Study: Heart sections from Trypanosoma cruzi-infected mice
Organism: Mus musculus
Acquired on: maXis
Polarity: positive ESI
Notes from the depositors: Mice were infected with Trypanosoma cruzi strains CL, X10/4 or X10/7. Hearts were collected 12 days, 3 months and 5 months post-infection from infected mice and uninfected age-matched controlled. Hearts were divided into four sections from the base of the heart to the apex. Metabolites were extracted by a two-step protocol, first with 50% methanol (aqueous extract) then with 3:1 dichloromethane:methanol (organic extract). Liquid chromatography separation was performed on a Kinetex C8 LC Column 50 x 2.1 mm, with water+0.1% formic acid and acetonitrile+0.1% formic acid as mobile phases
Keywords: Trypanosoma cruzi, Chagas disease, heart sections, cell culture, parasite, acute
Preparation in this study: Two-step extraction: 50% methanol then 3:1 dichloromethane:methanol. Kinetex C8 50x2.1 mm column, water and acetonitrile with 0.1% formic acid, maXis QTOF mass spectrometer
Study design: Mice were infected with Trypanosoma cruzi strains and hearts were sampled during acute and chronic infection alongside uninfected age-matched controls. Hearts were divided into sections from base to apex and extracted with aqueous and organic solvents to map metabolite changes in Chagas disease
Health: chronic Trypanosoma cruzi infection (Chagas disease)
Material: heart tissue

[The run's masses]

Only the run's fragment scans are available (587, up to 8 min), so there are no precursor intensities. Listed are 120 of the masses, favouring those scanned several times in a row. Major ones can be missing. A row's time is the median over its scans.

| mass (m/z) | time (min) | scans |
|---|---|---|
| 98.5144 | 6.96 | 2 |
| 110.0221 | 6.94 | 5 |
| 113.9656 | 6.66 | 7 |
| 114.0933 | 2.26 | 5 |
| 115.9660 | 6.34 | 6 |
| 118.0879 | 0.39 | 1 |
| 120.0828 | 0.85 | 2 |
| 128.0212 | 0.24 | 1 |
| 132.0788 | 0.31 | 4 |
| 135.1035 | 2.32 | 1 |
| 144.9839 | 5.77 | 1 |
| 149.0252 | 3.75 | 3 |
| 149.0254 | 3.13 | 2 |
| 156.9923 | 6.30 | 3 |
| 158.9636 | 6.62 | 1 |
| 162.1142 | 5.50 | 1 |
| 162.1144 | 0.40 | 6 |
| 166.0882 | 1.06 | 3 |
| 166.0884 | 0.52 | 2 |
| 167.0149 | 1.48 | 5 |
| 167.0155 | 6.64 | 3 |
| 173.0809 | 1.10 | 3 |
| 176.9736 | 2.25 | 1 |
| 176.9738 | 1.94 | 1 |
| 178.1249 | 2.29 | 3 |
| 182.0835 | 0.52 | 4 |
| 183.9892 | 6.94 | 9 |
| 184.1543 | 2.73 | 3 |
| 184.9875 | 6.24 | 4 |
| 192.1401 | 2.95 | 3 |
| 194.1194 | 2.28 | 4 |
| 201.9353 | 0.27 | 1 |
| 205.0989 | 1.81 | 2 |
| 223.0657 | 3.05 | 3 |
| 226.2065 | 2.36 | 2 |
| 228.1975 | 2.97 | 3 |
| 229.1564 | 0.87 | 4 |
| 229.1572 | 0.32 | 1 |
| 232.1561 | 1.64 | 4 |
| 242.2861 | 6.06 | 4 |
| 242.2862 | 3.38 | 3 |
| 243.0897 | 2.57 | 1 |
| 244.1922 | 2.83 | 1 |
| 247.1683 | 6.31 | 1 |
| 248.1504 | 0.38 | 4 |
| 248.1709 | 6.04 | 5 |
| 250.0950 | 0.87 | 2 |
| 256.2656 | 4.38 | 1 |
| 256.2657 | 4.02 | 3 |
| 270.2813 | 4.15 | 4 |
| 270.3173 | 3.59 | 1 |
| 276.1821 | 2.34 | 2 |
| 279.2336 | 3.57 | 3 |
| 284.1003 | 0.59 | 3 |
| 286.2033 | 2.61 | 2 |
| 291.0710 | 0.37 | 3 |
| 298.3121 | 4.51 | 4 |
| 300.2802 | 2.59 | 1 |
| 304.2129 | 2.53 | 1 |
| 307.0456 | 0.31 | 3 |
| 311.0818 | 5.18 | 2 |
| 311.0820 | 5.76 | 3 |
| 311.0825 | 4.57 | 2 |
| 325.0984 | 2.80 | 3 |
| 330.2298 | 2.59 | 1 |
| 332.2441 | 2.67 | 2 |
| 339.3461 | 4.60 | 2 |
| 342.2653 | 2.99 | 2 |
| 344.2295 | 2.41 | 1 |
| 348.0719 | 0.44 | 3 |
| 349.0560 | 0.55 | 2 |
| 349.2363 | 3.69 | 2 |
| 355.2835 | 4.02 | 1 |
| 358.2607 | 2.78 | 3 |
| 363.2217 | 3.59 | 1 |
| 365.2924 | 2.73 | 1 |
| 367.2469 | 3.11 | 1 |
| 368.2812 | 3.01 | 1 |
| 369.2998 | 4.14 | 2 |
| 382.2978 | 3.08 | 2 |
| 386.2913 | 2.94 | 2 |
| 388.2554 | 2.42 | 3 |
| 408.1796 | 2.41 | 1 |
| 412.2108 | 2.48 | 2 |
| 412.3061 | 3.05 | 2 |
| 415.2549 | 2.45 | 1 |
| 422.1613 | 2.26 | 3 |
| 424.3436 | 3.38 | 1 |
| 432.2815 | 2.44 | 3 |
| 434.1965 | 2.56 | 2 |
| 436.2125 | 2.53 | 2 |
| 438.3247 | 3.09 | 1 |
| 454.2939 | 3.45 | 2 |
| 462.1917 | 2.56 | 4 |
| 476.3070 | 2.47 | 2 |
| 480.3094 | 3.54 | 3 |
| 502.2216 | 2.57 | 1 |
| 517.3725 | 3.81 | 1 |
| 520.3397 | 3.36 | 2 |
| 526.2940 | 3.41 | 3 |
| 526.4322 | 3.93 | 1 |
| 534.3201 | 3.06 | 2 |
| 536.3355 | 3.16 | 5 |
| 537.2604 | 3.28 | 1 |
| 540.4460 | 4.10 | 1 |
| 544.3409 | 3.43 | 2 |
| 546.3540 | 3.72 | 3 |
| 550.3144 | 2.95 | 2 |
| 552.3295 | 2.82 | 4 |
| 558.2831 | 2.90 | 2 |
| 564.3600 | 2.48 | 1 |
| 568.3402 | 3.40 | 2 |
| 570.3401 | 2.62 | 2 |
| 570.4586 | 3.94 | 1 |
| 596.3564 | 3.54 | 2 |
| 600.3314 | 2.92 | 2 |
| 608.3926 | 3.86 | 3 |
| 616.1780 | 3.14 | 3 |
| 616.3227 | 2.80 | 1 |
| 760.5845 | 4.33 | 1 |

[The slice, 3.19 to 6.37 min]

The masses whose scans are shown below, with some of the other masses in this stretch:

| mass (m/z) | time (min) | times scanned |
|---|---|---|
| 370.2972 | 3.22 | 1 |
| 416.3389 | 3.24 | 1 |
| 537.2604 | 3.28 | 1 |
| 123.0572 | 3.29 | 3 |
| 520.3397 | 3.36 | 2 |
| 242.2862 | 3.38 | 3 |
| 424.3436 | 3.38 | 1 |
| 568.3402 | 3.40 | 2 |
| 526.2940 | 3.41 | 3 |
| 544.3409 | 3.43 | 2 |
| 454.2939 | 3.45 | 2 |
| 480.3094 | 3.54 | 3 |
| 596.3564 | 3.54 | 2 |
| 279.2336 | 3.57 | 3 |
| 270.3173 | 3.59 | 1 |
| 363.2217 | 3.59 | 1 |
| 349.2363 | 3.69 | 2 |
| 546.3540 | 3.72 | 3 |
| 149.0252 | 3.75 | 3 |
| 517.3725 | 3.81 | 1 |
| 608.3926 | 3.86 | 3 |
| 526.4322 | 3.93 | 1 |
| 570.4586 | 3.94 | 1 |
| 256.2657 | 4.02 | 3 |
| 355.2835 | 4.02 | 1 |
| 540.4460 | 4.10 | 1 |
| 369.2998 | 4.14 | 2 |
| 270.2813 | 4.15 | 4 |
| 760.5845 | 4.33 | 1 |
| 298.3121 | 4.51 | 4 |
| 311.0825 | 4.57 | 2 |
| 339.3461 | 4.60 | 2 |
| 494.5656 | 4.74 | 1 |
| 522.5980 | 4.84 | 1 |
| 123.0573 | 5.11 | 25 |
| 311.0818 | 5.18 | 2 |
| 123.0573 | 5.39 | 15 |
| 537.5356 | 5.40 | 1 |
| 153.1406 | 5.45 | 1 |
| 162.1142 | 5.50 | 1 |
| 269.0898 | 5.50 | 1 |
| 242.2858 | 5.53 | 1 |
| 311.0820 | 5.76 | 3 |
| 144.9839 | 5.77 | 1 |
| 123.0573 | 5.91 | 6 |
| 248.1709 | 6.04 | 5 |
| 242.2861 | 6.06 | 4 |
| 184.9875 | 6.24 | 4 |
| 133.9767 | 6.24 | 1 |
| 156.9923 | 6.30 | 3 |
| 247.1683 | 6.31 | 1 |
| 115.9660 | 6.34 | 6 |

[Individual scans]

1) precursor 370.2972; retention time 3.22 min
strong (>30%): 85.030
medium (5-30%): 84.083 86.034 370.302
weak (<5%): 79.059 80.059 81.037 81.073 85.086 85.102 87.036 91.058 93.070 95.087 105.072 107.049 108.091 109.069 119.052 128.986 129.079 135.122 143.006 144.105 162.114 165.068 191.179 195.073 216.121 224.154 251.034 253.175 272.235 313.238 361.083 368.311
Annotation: Ion formula C21H40NO4+; adduct and structure open. Some main peaks are unassigned, so the spectrum may be mixed.

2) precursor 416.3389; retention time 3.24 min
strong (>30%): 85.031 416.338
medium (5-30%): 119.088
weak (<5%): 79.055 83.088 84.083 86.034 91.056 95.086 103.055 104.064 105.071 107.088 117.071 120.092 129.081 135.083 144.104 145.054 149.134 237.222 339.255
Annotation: Best ion formula, uncertain: C23H46NO5+. This scan alone may not settle the call. Some main peaks are unassigned, so the spectrum may be mixed.

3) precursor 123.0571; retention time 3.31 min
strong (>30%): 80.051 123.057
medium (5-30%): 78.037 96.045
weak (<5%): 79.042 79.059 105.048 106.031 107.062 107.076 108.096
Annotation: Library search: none. Formula: undetermined. Losses from the precursor: HCN to 96.045, HNCO to 80.051.

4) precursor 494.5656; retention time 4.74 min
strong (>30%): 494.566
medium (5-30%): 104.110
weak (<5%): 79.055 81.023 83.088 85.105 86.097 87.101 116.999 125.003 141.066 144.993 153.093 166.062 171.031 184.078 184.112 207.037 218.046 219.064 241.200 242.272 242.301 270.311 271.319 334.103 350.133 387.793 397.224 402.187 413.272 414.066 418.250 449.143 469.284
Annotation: Best ion formula, uncertain: C34H72N+. This scan alone may not settle the call.

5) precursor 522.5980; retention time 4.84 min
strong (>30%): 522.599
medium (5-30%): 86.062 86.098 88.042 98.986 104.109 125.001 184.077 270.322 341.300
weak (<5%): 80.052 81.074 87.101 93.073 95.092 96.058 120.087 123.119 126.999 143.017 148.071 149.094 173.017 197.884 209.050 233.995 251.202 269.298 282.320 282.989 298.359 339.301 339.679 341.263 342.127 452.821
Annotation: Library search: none. Formula: undetermined. By mass alone: 86.062 C4H8NO+.

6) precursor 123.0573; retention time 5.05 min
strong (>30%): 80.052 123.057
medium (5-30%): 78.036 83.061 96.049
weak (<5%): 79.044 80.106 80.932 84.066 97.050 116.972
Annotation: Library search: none. Formula: undetermined. Losses from the precursor: HNCO to 80.052, CH3NO to 78.036. By mass alone: 83.061 C4H7N2+.

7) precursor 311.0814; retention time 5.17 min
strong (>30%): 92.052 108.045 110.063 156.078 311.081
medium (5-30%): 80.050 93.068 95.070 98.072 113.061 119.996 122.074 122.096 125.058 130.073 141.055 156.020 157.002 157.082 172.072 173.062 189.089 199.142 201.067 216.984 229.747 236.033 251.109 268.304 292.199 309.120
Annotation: Likely Sulfadimethoxine, COc1cc(NS(=O)(=O)c2ccc(N)cc2)nc(OC)n1 (C12H14N4O4S, [M+H]+). Likely class: Benzene and substituted derivatives.
Chance of each structure for C12H14N4O4S [M+H]+:
- Sulfadimethoxine, COc1cc(NS(=O)(=O)c2ccc(N)cc2)nc(OC)n1 (0.79)
- sulphamoprine, COc1cc(OC)nc(NS(=O)(=O)c2ccc(N)cc2)n1 (0.10)
- Sulfadoxine, COc1ncnc(NS(=O)(=O)c2ccc(N)cc2)c1OC (0.06)
- not listed (0.05)
Annotated peaks:
- m/z 80.050 C5H6N+
- m/z 92.052 C3H10NS+
- m/z 93.068 C2H9N2O2+
- m/z 98.072 C4H8N3+
- m/z 108.045 C6H6NO+
- m/z 113.061 C6H9O2+
- m/z 122.096 C8H12N+
- m/z 141.055 C7H9O3+
- m/z 172.072 C6H10N3O3+
- m/z 311.081 C12H15N4O4S+ (precursor)

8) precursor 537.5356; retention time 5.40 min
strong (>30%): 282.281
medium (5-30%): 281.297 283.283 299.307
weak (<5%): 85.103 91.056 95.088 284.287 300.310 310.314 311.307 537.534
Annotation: Tentatively N-[2-(hexadecanoylamino)ethyl]hexadecanamide, CCCCCCCCCCCCCCCC(=O)NCCNC(=O)CCCCCCCCCCCCCCC or a related isomer (C34H68N2O2, [M+H]+).
Annotated peaks:
- m/z 281.297 C18H37N2+
- m/z 282.281 C18H36NO+
- m/z 299.307 C18H39N2O+
- m/z 537.534 C34H69N2O2+ (precursor)

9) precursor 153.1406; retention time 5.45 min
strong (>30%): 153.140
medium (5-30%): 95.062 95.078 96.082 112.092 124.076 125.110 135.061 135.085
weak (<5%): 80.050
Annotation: Best ion formula, uncertain: C9H17N2+.

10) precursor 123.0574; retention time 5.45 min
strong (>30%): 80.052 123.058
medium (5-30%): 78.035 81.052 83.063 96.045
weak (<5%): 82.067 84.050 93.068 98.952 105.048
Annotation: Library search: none. Formula: undetermined. Losses from the precursor: HCN to 96.045, HNCO to 80.052, CH3NO to 78.035.

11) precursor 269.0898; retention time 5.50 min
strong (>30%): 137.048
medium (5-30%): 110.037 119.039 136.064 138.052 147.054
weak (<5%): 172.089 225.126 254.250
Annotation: Likely Inosine, O=c1nc[nH]c2c1ncn2C1OC(CO)C(O)C1O (C10H12N4O5, [M+H]+).
Chance of each structure for C10H12N4O5 [M+H]+:
- Inosine, O=c1nc[nH]c2c1ncn2C1OC(CO)C(O)C1O (0.89)
- not listed (0.11)
Annotated peaks:
- m/z 147.054 C8H7N2O+

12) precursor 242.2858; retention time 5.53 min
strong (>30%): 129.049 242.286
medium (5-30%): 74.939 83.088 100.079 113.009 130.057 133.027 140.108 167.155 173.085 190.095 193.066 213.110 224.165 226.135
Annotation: Best ion formula, uncertain: C16H36N+. This scan alone may not settle the call.

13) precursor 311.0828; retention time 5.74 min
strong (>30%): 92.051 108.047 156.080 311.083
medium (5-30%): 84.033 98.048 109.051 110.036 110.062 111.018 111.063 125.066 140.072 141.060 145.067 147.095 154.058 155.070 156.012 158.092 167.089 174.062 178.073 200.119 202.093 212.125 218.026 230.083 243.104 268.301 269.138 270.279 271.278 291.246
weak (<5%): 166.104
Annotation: Likely Sulfadimethoxine, COc1cc(NS(=O)(=O)c2ccc(N)cc2)nc(OC)n1 (C12H14N4O4S, [M+H]+).
Chance of each structure for C12H14N4O4S [M+H]+:
- Sulfadimethoxine, COc1cc(NS(=O)(=O)c2ccc(N)cc2)nc(OC)n1 (0.81)
- Sulfadoxine, COc1ncnc(NS(=O)(=O)c2ccc(N)cc2)c1OC (0.08)
- sulphamoprine, COc1cc(OC)nc(NS(=O)(=O)c2ccc(N)cc2)n1 (0.04)
- not listed (0.07)
Annotated peaks:
- m/z 92.051 C6H6N+ (piece *c1ccc(N)cc1)
- m/z 108.047 C3H10NOS+
- m/z 110.036 C4H4N3O+
- m/z 111.018 C4H3N2O2+
- m/z 140.072 C7H10NO2+
- m/z 155.070 C8H11O3+
- m/z 156.012 C6H6NO2S+ (piece *S(=O)(=O)c1ccc(N)cc1)
- m/z 156.080 C11H10N+
- m/z 158.092 C6H12N3O2+
- m/z 167.089 C10H15S+
- m/z 311.083 C12H15N4O4S+ (precursor)

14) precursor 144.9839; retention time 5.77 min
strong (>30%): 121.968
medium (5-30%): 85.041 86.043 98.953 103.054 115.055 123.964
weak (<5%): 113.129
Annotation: Best ion formula, uncertain: C5H2N2NaS+. This scan alone may not settle the call. Some main peaks are unassigned, so the spectrum may be mixed.

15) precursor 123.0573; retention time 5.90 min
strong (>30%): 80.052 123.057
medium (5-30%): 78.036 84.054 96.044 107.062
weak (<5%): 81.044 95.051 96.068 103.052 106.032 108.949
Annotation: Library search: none. Formula: undetermined. Losses from the precursor: HNCO to 80.052, CH3NO to 78.036.

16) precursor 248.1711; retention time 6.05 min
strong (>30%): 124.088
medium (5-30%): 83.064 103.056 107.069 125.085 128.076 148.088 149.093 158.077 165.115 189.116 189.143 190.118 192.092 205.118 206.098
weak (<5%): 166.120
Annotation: Best ion formula, uncertain: C12H19N6+. The selected precursor is its M+1 isotope peak.

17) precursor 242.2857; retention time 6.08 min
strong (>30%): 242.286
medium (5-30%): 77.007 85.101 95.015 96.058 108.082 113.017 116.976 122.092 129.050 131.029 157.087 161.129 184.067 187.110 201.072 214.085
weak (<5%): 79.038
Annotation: Best ion formula, uncertain: C16H36N+. This scan alone may not settle the call.

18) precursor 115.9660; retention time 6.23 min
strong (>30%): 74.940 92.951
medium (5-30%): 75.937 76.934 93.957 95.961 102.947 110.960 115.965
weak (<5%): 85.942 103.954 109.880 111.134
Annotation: Reads as inorganic or metal-containing ion.

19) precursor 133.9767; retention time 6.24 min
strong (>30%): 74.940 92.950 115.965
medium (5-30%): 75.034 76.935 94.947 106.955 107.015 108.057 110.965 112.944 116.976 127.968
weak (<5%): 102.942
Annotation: Reads as inorganic or metal-containing ion. This scan alone may not settle the call.

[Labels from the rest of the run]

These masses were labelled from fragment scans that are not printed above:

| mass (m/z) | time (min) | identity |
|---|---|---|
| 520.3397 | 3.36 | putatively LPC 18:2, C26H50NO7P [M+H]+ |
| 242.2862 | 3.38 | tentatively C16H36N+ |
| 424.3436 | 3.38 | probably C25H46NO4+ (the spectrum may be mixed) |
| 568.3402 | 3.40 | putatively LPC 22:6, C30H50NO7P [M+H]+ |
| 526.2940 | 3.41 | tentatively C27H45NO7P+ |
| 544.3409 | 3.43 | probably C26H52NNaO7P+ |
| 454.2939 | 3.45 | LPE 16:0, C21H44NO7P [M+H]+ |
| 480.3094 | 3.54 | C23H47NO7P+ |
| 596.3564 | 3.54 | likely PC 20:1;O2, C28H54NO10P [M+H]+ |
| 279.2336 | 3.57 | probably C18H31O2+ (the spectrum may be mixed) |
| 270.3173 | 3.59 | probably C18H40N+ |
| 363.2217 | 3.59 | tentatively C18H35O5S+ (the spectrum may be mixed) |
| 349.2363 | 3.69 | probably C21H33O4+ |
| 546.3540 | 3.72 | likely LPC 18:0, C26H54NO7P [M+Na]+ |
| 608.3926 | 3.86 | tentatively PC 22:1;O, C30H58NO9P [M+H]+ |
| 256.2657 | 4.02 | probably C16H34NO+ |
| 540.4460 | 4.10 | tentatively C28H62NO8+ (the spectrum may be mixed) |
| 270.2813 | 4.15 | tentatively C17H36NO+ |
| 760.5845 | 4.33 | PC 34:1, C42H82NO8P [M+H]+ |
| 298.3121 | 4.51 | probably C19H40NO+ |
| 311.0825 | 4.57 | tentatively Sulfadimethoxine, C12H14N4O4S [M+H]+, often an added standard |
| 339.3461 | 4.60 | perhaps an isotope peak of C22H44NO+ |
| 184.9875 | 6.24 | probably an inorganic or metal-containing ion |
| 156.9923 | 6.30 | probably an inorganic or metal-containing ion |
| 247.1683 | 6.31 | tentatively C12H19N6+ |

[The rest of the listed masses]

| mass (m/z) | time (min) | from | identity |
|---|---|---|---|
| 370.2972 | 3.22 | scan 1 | probably C21H40NO4+ (the spectrum may be mixed) |
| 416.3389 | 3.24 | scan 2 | tentatively C23H46NO5+ (the spectrum may be mixed) |
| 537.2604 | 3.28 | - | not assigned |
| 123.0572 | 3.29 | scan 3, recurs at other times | not assigned (perhaps background, or a peak's tail) |
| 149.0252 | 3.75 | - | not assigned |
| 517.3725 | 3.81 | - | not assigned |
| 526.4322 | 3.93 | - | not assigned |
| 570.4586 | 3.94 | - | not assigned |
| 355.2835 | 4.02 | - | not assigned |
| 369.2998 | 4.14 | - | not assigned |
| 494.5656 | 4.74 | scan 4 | tentatively C34H72N+ |
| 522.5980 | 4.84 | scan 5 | not assigned |
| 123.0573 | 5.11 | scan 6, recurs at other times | not assigned (perhaps background, or a peak's tail) |
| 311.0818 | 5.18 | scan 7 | likely Sulfadimethoxine, C12H14N4O4S [M+H]+, often an added standard |
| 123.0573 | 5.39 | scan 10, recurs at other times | not assigned (perhaps background, or a peak's tail) |
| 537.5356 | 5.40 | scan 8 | tentatively N-[2-(hexadecanoylamino)ethyl]hexadecanamide or an isomer, C34H68N2O2 [M+H]+, usually a lab contaminant |
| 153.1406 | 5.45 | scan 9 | tentatively C9H17N2+ |
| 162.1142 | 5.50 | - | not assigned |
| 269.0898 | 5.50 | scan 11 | likely Inosine, C10H12N4O5 [M+H]+ |
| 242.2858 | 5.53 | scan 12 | tentatively C16H36N+ |
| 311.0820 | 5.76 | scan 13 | likely Sulfadimethoxine, C12H14N4O4S [M+H]+, often an added standard |
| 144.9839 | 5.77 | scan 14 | tentatively C5H2N2NaS+ (the spectrum may be mixed) |
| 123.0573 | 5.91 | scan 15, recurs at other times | not assigned (perhaps background, or a peak's tail) |
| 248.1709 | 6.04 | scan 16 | perhaps an isotope peak of C12H19N6+ |
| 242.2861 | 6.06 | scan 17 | tentatively C16H36N+ |
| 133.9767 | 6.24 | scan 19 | probably an inorganic or metal-containing ion |
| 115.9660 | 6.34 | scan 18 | probably an inorganic or metal-containing ion |